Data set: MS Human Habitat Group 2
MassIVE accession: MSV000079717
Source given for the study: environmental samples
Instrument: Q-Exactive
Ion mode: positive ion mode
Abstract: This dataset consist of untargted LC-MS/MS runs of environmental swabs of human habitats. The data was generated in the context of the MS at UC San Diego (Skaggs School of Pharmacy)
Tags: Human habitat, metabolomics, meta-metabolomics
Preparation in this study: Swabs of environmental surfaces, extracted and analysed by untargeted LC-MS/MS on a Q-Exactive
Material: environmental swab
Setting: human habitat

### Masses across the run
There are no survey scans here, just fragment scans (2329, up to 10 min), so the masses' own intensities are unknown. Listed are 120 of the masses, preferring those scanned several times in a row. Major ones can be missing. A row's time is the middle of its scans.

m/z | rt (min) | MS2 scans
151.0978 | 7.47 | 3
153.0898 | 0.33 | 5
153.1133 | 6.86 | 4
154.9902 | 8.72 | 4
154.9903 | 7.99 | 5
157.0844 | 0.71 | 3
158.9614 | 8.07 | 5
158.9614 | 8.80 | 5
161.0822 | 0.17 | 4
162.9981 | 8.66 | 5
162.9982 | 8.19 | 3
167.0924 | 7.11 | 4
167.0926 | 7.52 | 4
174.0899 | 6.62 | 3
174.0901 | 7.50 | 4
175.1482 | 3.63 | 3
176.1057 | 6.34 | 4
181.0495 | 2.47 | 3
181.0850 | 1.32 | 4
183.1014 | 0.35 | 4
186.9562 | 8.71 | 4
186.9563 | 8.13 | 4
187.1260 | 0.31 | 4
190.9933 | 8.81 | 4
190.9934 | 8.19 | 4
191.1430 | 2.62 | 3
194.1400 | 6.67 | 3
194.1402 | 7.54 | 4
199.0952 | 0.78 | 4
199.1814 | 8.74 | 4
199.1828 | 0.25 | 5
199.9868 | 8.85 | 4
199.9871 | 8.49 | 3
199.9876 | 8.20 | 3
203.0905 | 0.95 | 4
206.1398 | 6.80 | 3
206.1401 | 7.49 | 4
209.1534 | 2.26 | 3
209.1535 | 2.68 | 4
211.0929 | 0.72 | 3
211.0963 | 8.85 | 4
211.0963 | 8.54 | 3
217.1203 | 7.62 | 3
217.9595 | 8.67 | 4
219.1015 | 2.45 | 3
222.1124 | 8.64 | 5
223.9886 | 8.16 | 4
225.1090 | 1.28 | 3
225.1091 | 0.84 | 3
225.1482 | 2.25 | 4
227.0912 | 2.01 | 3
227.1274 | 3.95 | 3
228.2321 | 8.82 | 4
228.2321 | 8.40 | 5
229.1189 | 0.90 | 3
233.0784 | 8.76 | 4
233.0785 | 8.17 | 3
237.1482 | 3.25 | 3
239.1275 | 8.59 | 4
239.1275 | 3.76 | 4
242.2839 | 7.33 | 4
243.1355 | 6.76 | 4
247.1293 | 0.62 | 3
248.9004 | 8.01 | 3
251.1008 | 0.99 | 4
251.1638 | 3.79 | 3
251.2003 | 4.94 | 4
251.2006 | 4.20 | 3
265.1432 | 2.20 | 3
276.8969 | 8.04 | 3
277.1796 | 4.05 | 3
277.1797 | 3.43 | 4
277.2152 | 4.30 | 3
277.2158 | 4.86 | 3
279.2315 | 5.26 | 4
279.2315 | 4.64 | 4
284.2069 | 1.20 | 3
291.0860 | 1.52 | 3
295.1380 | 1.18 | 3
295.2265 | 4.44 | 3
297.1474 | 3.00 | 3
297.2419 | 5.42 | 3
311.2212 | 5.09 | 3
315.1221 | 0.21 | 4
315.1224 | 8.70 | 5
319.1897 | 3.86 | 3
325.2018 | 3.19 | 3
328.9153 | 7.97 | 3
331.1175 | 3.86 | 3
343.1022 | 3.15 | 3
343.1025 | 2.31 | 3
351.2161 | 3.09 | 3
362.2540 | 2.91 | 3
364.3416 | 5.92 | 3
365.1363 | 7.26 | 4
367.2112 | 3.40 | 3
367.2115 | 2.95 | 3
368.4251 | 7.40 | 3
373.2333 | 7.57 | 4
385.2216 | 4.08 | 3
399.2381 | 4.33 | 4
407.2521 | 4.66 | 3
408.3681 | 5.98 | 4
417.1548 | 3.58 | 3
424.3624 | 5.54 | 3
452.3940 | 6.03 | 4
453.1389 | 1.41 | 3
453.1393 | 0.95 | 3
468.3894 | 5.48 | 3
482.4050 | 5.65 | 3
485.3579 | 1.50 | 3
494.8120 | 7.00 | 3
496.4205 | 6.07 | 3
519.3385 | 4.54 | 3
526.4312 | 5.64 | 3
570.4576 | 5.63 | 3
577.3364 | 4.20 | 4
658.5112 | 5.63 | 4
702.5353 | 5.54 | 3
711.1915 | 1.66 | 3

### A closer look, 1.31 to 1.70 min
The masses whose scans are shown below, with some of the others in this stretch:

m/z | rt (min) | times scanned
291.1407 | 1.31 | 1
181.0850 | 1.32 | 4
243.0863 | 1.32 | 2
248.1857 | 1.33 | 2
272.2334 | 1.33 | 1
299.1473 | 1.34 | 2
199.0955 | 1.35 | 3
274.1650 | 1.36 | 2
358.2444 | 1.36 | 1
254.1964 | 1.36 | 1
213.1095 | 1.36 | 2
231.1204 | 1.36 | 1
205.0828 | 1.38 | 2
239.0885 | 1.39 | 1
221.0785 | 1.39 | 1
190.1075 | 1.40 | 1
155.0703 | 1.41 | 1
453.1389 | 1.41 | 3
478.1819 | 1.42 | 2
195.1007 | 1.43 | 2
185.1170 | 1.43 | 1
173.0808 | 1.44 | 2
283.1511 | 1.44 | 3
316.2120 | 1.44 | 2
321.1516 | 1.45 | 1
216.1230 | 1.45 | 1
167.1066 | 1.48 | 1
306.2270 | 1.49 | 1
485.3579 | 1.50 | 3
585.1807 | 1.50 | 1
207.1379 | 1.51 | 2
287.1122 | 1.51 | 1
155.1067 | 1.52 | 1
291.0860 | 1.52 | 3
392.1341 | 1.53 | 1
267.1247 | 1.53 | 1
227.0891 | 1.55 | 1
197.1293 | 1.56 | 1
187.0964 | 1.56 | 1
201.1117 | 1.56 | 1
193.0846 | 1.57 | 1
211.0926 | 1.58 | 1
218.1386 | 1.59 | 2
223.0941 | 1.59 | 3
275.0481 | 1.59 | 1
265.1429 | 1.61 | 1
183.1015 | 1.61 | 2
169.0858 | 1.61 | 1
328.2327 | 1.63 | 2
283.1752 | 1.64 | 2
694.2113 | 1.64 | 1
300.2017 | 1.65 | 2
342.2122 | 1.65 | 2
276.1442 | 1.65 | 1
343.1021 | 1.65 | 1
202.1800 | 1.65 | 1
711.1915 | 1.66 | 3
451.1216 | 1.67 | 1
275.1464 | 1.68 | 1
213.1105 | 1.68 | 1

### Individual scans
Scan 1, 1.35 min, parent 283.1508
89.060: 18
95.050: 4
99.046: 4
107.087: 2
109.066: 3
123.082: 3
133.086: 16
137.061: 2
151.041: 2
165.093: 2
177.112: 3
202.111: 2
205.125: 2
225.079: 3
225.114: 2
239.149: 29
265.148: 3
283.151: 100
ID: Tentative composition C13H24NaO5+. This scan alone may not settle the call.
Peaks:
- 283.151 C13H24NaO5+ (precursor)
- 177.112 C8H17O4+
- 133.086 C6H13O3+
- 95.050 C6H7O+
- 89.060 C4H9O2+

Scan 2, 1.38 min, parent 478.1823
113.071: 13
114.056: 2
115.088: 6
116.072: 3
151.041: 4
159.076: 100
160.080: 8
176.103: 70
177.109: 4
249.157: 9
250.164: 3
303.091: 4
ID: Low-mass fragments fit 159.076 C6H11N2O3+, 113.071 C5H9N2O+.

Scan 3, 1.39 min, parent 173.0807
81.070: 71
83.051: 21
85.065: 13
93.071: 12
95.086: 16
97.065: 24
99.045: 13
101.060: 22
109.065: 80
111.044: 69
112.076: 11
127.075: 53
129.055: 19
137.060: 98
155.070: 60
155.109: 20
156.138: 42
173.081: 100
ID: The ion is C8H13O4+.
Peaks:
- 173.081 C8H13O4+ (precursor)
- 155.070 C8H11O3+ (loss of H2O)
- 137.060 C8H9O2+ (loss of 2 H2O)
- 129.055 C6H9O3+ (loss of C2H4O)
- 127.075 C7H11O2+ (loss of CH2O2)
- 111.044 C6H7O2+ (loss of C2H6O2)
- 109.065 C7H9O+ (loss of CH2O2 + H2O)
- 101.060 C5H9O2+ (loss of C3H4O2)
- 99.045 C5H7O2+ (loss of C3H6O2)
- 97.065 C6H9O+ (loss of C2H4O3)
- 95.086 C7H11+ (loss of CH2O4)
- 85.065 C5H9O+ (loss of C3H4O3)
- 81.070 C6H9+ (loss of C2H4O4)

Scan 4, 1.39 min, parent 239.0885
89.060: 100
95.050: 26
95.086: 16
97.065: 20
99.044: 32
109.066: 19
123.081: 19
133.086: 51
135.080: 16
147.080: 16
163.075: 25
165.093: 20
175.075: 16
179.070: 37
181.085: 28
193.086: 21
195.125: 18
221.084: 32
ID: Low-mass fragments fit 133.086 C6H13O3+, 99.044 C5H7O2+, 97.065 C6H9O+, 95.086 C7H11+, 95.050 C6H7O+, 89.060 C4H9O2+. Often a marker: 133.086 (polyethylene glycol unit), 89.060 (polyethylene glycol unit); isomers are possible.

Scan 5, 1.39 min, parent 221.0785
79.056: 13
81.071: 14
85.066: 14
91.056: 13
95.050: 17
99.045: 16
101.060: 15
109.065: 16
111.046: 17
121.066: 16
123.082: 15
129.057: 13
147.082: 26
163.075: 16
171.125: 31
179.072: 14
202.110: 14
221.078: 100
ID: Tentative composition C10H14NaO4+. This scan alone may not settle the call.

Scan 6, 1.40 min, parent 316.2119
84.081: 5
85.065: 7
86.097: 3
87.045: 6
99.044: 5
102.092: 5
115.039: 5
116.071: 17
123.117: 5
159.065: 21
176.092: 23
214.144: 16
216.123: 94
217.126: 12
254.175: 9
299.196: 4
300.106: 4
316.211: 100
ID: [M+H]+ of C16H29NO5; best candidate, uncertain: COC(=O)CCC(=O)OCCN1C(C)(C)CC(O)CC1(C)C.
Peaks:
- 316.211 C16H30NO5+ (precursor)
- 254.175 C14H24NO3+ (loss of C2H6O2)
- 216.123 C10H18NO4+
- 214.144 C11H20NO3+
- 176.092 C7H14NO4+
- 159.065 C7H11O4+
- 123.117 C9H15+
- 116.071 C5H10NO2+
- 115.039 C5H7O3+
- 102.092 C5H12NO+
- 99.044 C5H7O2+
- 87.045 C4H7O2+
- 85.065 C5H9O+
- 84.081 C5H10N+
Ranked candidates for C16H29NO5 [M+H]+:
- COC(=O)CCC(=O)OCCN1C(C)(C)CC(O)CC1(C)C 0.62
- C=C(CC(=O)OC)OOCCN1C(C)(C)CC(O)CC1(C)C 0.06
- COC(=O)CCC(=O)OCCN1C(C)(C)CCC(O)C1(C)C 0.03
- none of these 0.29

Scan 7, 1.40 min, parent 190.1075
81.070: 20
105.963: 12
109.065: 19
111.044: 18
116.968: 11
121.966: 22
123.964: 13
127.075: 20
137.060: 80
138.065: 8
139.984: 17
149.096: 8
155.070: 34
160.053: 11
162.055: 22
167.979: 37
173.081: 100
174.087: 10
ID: Ion C8H16NO4+, likely [M+NH4]+ of C8H12O4; structure open.
Peaks:
- 173.081 C8H13O4+ (loss of NH3)
- 155.070 C8H11O3+ (loss of H2O + NH3)
- 137.060 C8H9O2+ (loss of 2 H2O + NH3)
- 127.075 C7H11O2+ (loss of CH5NO2)
- 111.044 C6H7O2+
- 109.065 C7H9O+
- 81.070 C6H9+

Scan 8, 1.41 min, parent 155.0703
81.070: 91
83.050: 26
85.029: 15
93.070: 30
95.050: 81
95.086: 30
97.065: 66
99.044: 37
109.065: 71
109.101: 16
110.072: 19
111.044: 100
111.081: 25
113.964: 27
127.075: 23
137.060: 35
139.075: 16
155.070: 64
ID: The ion is C8H11O3+.
Peaks:
- 155.070 C8H11O3+ (precursor)
- 137.060 C8H9O2+ (loss of H2O)
- 127.075 C7H11O2+ (loss of CO)
- 111.081 C7H11O+ (loss of CO2)
- 111.044 C6H7O2+ (loss of C2H4O)
- 109.065 C7H9O+ (loss of CH2O2)
- 99.044 C5H7O2+ (loss of C3H4O)
- 97.065 C6H9O+ (loss of C2H2O2)
- 95.050 C6H7O+ (loss of C2H4O2)
- 93.070 C7H9+ (loss of CH2O3)
- 85.029 C4H5O2+ (loss of C4H6O)
- 83.050 C5H7O+ (loss of C3H4O2)
- 81.070 C6H9+ (loss of C2H2O3)

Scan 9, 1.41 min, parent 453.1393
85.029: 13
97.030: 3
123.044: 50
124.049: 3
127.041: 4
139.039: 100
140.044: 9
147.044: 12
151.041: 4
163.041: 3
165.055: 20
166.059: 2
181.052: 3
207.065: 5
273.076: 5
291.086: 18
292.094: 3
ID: [M+H]+ of C21H24O11; a weak lead is Catechin 7-O-glucopyranoside, OCC1OC(Oc2cc(O)c3c(c2)OC(c2ccc(O)c(O)c2)C(O)C3)C(O)C(O)C1O or something close to it. Likely class: Flavonoids.
Peaks:
- 291.086 C15H15O6+
- 273.076 C15H13O5+
- 207.065 C11H11O4+
- 165.055 C9H9O3+
- 147.044 C9H7O2+
- 139.039 C7H7O3+
- 123.044 C7H7O2+
- 85.029 C4H5O2+

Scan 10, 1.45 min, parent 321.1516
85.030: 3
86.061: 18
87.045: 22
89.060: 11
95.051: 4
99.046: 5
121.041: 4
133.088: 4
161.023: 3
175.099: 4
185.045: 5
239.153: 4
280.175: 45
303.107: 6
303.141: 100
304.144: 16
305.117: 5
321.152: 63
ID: Neutral losses: H2O to 303.141. Low-mass fragments fit 89.060 C4H9O2+, 87.045 C4H7O2+, 86.061 C4H8NO+.

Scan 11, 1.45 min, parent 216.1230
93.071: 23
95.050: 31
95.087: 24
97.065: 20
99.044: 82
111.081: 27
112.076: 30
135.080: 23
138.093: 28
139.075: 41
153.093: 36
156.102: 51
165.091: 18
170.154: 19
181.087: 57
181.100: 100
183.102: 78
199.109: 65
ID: The ion is C10H18NO4+.

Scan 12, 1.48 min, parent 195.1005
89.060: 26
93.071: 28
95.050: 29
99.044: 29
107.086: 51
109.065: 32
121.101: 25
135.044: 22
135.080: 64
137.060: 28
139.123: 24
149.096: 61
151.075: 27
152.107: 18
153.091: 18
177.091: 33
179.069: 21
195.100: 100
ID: Ion C11H15O3+, likely [M+H]+ of C11H14O3; structure open. This scan alone may not settle the call.
Peaks:
- 195.100 C11H15O3+ (precursor)
- 177.091 C11H13O2+ (loss of H2O)
- 153.091 C9H13O2+ (loss of C2H2O)
- 151.075 C9H11O2+ (loss of C2H4O)
- 149.096 C10H13O+ (loss of CH2O2)
- 137.060 C8H9O2+ (loss of C3H6O)
- 135.044 C8H7O2+ (loss of C3H8O)
- 121.101 C9H13+ (loss of C2H2O3)
- 109.065 C7H9O+ (loss of C4H6O2)
- 107.086 C8H11+ (loss of C3H4O3)
- 99.044 C5H7O2+ (loss of C6H8O)
- 95.050 C6H7O+

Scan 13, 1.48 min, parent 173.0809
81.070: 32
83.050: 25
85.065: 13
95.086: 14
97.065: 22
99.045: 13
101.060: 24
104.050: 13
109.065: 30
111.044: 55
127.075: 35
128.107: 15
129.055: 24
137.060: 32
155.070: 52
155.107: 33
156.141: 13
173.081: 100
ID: The ion is C8H13O4+.
Peaks:
- 173.081 C8H13O4+ (precursor)
- 155.070 C8H11O3+ (loss of H2O)
- 137.060 C8H9O2+ (loss of 2 H2O)
- 129.055 C6H9O3+ (loss of C2H4O)
- 127.075 C7H11O2+ (loss of CH2O2)
- 111.044 C6H7O2+ (loss of C2H6O2)
- 109.065 C7H9O+ (loss of CH2O2 + H2O)
- 101.060 C5H9O2+ (loss of C3H4O2)
- 99.045 C5H7O2+ (loss of C3H6O2)
- 97.065 C6H9O+ (loss of C2H4O3)
- 95.086 C7H11+ (loss of CH2O4)
- 85.065 C5H9O+ (loss of C3H4O3)
- 83.050 C5H7O+ (loss of C3H6O3)
- 81.070 C6H9+ (loss of C2H4O4)

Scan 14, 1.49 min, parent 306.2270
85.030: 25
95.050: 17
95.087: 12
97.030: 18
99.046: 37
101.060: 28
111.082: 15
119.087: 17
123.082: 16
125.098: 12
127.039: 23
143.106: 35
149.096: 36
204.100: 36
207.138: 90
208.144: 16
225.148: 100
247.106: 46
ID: Tentative composition C15H32NO5+. This spectrum alone may not be enough to confirm it.
Peaks:
- 225.148 C13H21O3+
- 207.138 C13H19O2+
- 149.096 C10H13O+
- 143.106 C8H15O2+
- 127.039 C6H7O3+
- 101.060 C5H9O2+

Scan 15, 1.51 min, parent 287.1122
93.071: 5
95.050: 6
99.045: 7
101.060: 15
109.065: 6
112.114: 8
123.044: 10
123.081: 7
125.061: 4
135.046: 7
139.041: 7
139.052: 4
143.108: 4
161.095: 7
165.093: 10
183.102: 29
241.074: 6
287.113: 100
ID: Low-mass fragments fit 123.044 C7H7O2+, 109.065 C7H9O+, 101.060 C5H9O2+, 99.045 C5H7O2+, 95.050 C6H7O+.

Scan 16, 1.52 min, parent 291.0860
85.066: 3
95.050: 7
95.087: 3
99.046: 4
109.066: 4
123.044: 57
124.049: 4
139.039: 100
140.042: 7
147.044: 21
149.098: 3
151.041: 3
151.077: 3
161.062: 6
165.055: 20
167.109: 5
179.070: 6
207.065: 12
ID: [M+H]+ of epicatechin (C15H14O6); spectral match. Oc1cc(O)c2c(c1)OC(c1ccc(O)c(O)c1)C(O)C2 Could also be 3`,4,4`,5,7-Pentahydroxyflavan (Oc1cc(O)c2c(c1)OC(c1ccc(O)c(O)c1)CC2O). Belongs to Flavonoids.
Peaks:
- 207.065 C11H11O4+ (loss of C4H4O2)
- 179.070 C10H11O3+
- 165.055 C9H9O3+
- 147.044 C9H7O2+
- 139.039 C7H7O3+
- 123.044 C7H7O2+
- 95.050 C6H7O+

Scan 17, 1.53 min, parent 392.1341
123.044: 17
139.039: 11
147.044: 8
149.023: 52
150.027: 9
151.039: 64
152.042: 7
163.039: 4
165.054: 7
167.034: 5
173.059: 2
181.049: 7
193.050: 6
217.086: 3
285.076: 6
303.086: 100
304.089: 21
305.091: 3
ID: Ion C19H22NO8+, likely [M+NH4]+ of C19H18O8; structure open.
Peaks:
- 303.086 C16H15O6+ (loss of C3H7NO2)
- 285.076 C16H13O5+
- 193.050 C10H9O4+
- 181.049 C9H9O4+
- 167.034 C8H7O4+
- 165.054 C9H9O3+
- 151.039 C8H7O3+
- 149.023 C8H5O3+
- 147.044 C9H7O2+
- 139.039 C7H7O3+
- 123.044 C7H7O2+

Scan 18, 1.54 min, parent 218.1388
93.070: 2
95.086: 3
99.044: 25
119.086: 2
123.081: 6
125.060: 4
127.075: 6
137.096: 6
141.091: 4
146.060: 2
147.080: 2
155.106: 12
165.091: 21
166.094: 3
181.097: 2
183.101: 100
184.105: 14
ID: Ion C10H20NO4+, likely [M+NH4]+ of C10H16O4; structure open.
Peaks:
- 183.101 C10H15O3+ (loss of H2O + NH3)
- 165.091 C10H13O2+ (loss of 2 H2O + NH3)
- 155.106 C9H15O2+ (loss of CH5NO2)
- 141.091 C8H13O2+ (loss of C2H7NO2)
- 137.096 C9H13O+
- 127.075 C7H11O2+ (loss of C3H9NO2)
- 99.044 C5H7O2+
Ranked candidates for C10H16O4 [M+NH4]+:
- 6,9-dioxo-decanoic acid, CC(=O)CCC(=O)CCCCC(=O)O 0.18
- none of these 0.82

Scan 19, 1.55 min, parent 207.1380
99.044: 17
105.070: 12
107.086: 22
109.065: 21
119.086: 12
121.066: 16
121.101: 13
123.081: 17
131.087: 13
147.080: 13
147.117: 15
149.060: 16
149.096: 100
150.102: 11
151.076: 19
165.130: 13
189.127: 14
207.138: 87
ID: The ion is C13H19O2+.
Peaks:
- 207.138 C13H19O2+ (precursor)
- 189.127 C13H17O+ (loss of H2O)
- 151.076 C9H11O2+ (loss of C4H8)
- 149.096 C10H13O+ (loss of C3H6O)
- 149.060 C9H9O2+ (loss of C4H10)
- 147.117 C11H15+ (loss of C2H4O2)
- 147.080 C10H11O+ (loss of C3H8O)
- 121.101 C9H13+ (loss of C4H6O2)
- 119.086 C9H11+ (loss of C4H8O2)
- 109.065 C7H9O+ (loss of C6H10O)
- 107.086 C8H11+
- 105.070 C8H9+
- 99.044 C5H7O2+

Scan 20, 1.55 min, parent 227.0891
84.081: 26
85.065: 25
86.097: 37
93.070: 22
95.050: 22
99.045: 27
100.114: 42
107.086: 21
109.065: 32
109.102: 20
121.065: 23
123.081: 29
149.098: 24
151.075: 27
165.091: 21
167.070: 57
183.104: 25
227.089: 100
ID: Low-mass fragments fit 99.045 C5H7O2+, 85.065 C5H9O+, 84.081 C5H10N+. Often a marker: 84.081 (lysine or pipecolate immonium); isomers are possible.

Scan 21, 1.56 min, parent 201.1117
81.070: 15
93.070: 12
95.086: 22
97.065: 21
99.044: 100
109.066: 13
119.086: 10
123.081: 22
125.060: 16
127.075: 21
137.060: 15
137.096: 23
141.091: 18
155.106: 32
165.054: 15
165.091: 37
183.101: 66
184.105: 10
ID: Elutes with scan 18, and the two masses fit one molecule, C10H16O4, as [M+NH4]+ there and [M+H]+ here. So this ion is probably C10H17O4+.
Peaks:
- 183.101 C10H15O3+ (loss of H2O)
- 165.091 C10H13O2+ (loss of 2 H2O)
- 155.106 C9H15O2+ (loss of CH2O2)
- 141.091 C8H13O2+ (loss of C2H4O2)
- 137.096 C9H13O+ (loss of CH2O2 + H2O)
- 137.060 C8H9O2+
- 127.075 C7H11O2+ (loss of C3H6O2)
- 125.060 C7H9O2+ (loss of C3H8O2)
- 119.086 C9H11+
- 99.044 C5H7O2+
- 97.065 C6H9O+
- 95.086 C7H11+
- 93.070 C7H9+
- 81.070 C6H9+
Ranked candidates for C10H16O4 [M+H]+:
- 6,9-dioxo-decanoic acid, CC(=O)CCC(=O)CCCCC(=O)O 0.31
- none of these 0.69

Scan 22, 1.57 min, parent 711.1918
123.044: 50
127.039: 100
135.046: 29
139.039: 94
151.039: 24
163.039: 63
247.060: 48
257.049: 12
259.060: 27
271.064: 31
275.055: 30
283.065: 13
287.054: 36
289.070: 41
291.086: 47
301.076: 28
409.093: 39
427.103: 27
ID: Ion C35H35O16+, likely [M+H]+ of C35H34O16; structure open. Likely class: Flavonoids.
Peaks:
- 427.103 C22H19O9+
- 409.093 C22H17O8+
- 301.076 C9H17O11+
- 291.086 C15H15O6+
- 289.070 C15H13O6+
- 287.054 C15H11O6+
- 275.055 C14H11O6+
- 259.060 C14H11O5+
- 247.060 C13H11O5+
- 163.039 C9H7O3+
- 151.039 C8H7O3+
- 139.039 C7H7O3+
- 127.039 C6H7O3+
- 123.044 C7H7O2+
Ranked candidates for C35H34O16 [M+H]+:
- Oc1cc(O)c2c(c1)OC(c1ccc(O)c(O)c1)C(OC1OCC(O)C(O)C1O)C2c1c(O)cc(O)c2c1OC(c1ccc(O)c(O)c1)C(O)C2 (in silico) 0.16
- Oc1cc(O)c2c(c1)OC(c1ccc(O)c(O)c1)C(O)C2c1c(OC2OCC(O)C(O)C2O)cc(O)c2c1OC(c1ccc(O)c(O)c1)C(O)C2 0.06
- none of these 0.78

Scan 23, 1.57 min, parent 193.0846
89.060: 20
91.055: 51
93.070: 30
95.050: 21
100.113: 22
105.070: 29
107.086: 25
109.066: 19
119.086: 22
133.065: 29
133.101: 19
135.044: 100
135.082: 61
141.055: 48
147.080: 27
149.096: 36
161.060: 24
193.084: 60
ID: Neutral losses: CH4O to 161.060, CO2 to 149.096. Low-mass fragments fit 149.096 C10H13O+, 141.055 C7H9O3+, 133.101 C10H13+, 119.086 C9H11+, 107.086 C8H11+, 105.070 C8H9+, 95.050 C6H7O+, 93.070 C7H9+, 91.055 C7H7+, 89.060 C4H9O2+. Often a marker: 91.055 (benzyl or tropylium), 89.060 (polyethylene glycol unit); isomers are possible.

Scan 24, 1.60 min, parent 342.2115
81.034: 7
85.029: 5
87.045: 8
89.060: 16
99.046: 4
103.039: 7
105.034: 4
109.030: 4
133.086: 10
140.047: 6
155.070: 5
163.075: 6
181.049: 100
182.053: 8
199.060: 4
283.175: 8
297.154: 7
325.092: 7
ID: Tentative composition C14H32NO8+.
Peaks:
- 297.154 C12H25O8+ (loss of C2H7N)
- 283.175 C12H27O7+ (loss of C2H5NO)
- 181.049 C9H9O4+
- 163.075 C10H11O2+
- 155.070 C8H11O3+
- 133.086 C6H13O3+
- 105.034 C7H5O+
- 103.039 C4H7O3+
- 89.060 C4H9O2+
- 87.045 C4H7O2+
- 85.029 C4H5O2+
- 81.034 C5H5O+

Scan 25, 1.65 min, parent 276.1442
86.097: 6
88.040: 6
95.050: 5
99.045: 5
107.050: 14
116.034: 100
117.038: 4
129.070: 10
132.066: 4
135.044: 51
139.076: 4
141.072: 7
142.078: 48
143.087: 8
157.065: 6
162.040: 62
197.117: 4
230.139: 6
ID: Tentative composition C12H22NO6+.
Peaks:
- 230.139 C11H20NO4+ (loss of CH2O2)
- 197.117 C11H17O3+ (loss of CH5NO3)
- 162.040 C5H8NO5+
- 157.065 C11H9O+
- 142.078 C11H10+•
- 139.076 C8H11O2+
- 135.044 C8H7O2+
- 132.066 C5H10NO3+
- 129.070 C10H9+
- 116.034 C4H6NO3+
- 107.050 C7H7O+
- 99.045 C5H7O2+
- 95.050 C6H7O+
- 88.040 C3H6NO2+
- 86.097 C5H12N+

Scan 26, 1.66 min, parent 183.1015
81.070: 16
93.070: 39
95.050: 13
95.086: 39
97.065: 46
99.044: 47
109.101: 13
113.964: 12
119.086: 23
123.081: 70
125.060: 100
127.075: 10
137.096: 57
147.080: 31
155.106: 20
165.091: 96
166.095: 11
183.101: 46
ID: Appears at about the same time as scan 18, and together they fit one molecule, C10H16O4, as [M+NH4]+ there and [M+H-H2O]+ here. That would make the ion C10H15O3+.
Peaks:
- 183.101 C10H15O3+ (precursor)
- 165.091 C10H13O2+ (loss of H2O)
- 155.106 C9H15O2+ (loss of CO)
- 147.080 C10H11O+ (loss of 2 H2O)
- 137.096 C9H13O+ (loss of CH2O2)
- 127.075 C7H11O2+ (loss of C3H4O)
- 125.060 C7H9O2+ (loss of C3H6O)
- 119.086 C9H11+ (loss of CH2O2 + H2O)
- 109.101 C8H13+ (loss of C2H2O3)
- 99.044 C5H7O2+ (loss of C5H8O)
- 97.065 C6H9O+ (loss of C4H6O2)
- 95.086 C7H11+ (loss of C3H4O3)
- 95.050 C6H7O+ (loss of C4H8O2)
- 93.070 C7H9+ (loss of C3H6O3)
- 81.070 C6H9+

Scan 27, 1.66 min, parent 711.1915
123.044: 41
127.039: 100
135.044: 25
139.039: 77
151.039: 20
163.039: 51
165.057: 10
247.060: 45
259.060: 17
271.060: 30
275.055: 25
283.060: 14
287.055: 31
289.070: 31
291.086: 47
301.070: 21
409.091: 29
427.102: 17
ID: Ion C35H35O16+, likely [M+H]+ of C35H34O16; structure open. Likely class: Flavonoids.
Peaks:
- 427.102 C22H19O9+
- 409.091 C22H17O8+
- 301.070 C16H13O6+
- 291.086 C15H15O6+
- 289.070 C15H13O6+
- 287.055 C15H11O6+
- 283.060 C16H11O5+
- 275.055 C14H11O6+
- 271.060 C15H11O5+
- 259.060 C14H11O5+
- 247.060 C13H11O5+
- 163.039 C9H7O3+
- 151.039 C8H7O3+
- 139.039 C7H7O3+
- 135.044 C8H7O2+
- 127.039 C6H7O3+
- 123.044 C7H7O2+
Ranked candidates for C35H34O16 [M+H]+:
- Oc1cc(O)c2c(c1)OC(c1ccc(O)c(O)c1)C(OC1OCC(O)C(O)C1O)C2c1c(O)cc(O)c2c1OC(c1ccc(O)c(O)c1)C(O)C2 (in silico) 0.16
- Oc1cc(O)c2c(c1)OC(c1ccc(O)c(O)c1)C(O)C2c1c(OC2OCC(O)C(O)C2O)cc(O)c2c1OC(c1ccc(O)c(O)c1)C(O)C2 0.06
- none of these 0.78

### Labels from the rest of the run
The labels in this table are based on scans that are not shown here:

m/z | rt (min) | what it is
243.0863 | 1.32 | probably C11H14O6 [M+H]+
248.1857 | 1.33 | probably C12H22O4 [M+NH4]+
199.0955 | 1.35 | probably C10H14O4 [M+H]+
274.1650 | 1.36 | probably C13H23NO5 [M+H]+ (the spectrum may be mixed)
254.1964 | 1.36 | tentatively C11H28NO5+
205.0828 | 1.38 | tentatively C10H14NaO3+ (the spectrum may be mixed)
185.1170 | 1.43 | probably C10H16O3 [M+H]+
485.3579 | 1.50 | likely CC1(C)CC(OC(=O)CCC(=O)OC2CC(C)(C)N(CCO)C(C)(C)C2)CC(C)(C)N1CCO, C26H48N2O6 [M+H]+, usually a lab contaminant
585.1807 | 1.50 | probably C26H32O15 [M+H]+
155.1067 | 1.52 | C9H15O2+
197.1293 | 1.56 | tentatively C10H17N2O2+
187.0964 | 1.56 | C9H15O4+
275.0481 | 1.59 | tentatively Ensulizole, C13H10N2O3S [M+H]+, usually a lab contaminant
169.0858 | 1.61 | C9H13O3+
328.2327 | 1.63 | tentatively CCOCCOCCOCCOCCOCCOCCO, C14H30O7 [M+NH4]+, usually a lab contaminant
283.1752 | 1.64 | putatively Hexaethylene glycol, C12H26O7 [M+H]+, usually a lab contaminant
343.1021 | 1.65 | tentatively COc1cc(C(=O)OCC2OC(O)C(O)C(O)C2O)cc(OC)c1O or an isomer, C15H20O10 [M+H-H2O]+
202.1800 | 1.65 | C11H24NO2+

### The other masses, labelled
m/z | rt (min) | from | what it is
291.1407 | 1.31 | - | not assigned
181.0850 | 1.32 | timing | probably [M+H-H2O]+ of the molecule that gives 199.0955 (C10H14O4)
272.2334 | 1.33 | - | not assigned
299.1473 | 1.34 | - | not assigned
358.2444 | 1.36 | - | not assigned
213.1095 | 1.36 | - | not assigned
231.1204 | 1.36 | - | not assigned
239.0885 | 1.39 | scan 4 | not assigned
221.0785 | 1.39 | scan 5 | tentatively C10H14NaO4+
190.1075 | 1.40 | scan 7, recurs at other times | probably C8H12O4 [M+NH4]+ (perhaps background, or a peak's tail)
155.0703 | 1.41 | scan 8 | C8H11O3+
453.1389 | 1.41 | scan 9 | tentatively Catechin 7-O-glucopyranoside or an isomer, C21H24O11 [M+H]+
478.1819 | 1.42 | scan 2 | not assigned
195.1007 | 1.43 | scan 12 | probably C11H14O3 [M+H]+
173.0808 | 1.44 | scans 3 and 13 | C8H13O4+
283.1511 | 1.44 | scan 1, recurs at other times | tentatively C13H24NaO5+ (perhaps background, or a peak's tail)
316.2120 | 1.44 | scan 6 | tentatively COC(=O)CCC(=O)OCCN1C(C)(C)CC(O)CC1(C)C, C16H29NO5 [M+H]+, usually a lab contaminant
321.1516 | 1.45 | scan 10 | not assigned
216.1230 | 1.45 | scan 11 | probably C10H18NO4+
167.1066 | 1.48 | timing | probably [M+H-H2O]+ of the molecule that gives 185.1170 (C10H16O3)
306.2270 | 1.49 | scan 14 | tentatively C15H32NO5+
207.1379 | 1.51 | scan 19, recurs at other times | C13H19O2+ (perhaps background, or a peak's tail)
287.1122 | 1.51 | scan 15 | not assigned
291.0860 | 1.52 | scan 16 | putatively epicatechin or an isomer, C15H14O6 [M+H]+
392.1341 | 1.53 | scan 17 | probably C19H18O8 [M+NH4]+
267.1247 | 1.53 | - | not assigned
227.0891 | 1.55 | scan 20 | not assigned
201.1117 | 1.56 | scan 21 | probably C10H16O4 [M+H]+
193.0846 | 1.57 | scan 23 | not assigned
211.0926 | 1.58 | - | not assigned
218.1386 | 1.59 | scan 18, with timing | probably [M+NH4]+ of the molecule that gives 201.1117 (C10H16O4)
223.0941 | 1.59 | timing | probably [M+Na]+ of the molecule that gives 201.1117 (C10H16O4)
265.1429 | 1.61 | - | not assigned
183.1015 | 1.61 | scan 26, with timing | probably [M+H-H2O]+ of the molecule that gives 201.1117 (C10H16O4)
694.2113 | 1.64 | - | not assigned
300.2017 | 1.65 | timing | probably [M+NH4]+ of the molecule that gives 283.1752 (putatively Hexaethylene glycol), usually a lab contaminant
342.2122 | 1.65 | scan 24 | tentatively C14H32NO8+
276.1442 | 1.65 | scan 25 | tentatively C12H22NO6+
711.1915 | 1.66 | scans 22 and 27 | probably C35H34O16 [M+H]+
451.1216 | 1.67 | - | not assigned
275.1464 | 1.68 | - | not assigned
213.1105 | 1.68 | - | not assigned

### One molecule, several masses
- At 1.35 min, 2 masses probably come from one molecule, C10H14O4: 199.0955 [M+H]+ and 181.0850 [M+H-H2O]+.
- At 1.43 min, 2 masses probably come from one molecule, C10H16O3: 185.1170 [M+H]+ and 167.1066 [M+H-H2O]+.
- At 1.56 min, 4 masses probably come from one molecule, C10H16O4: 201.1117 [M+H]+, 223.0941 [M+Na]+, 218.1386 [M+NH4]+ and 183.1015 [M+H-H2O]+.
- At 1.64 min, 2 masses probably come from one molecule, putatively Hexaethylene glycol (C12H26O7), usually a lab contaminant: 283.1752 [M+H]+ and 300.2017 [M+NH4]+.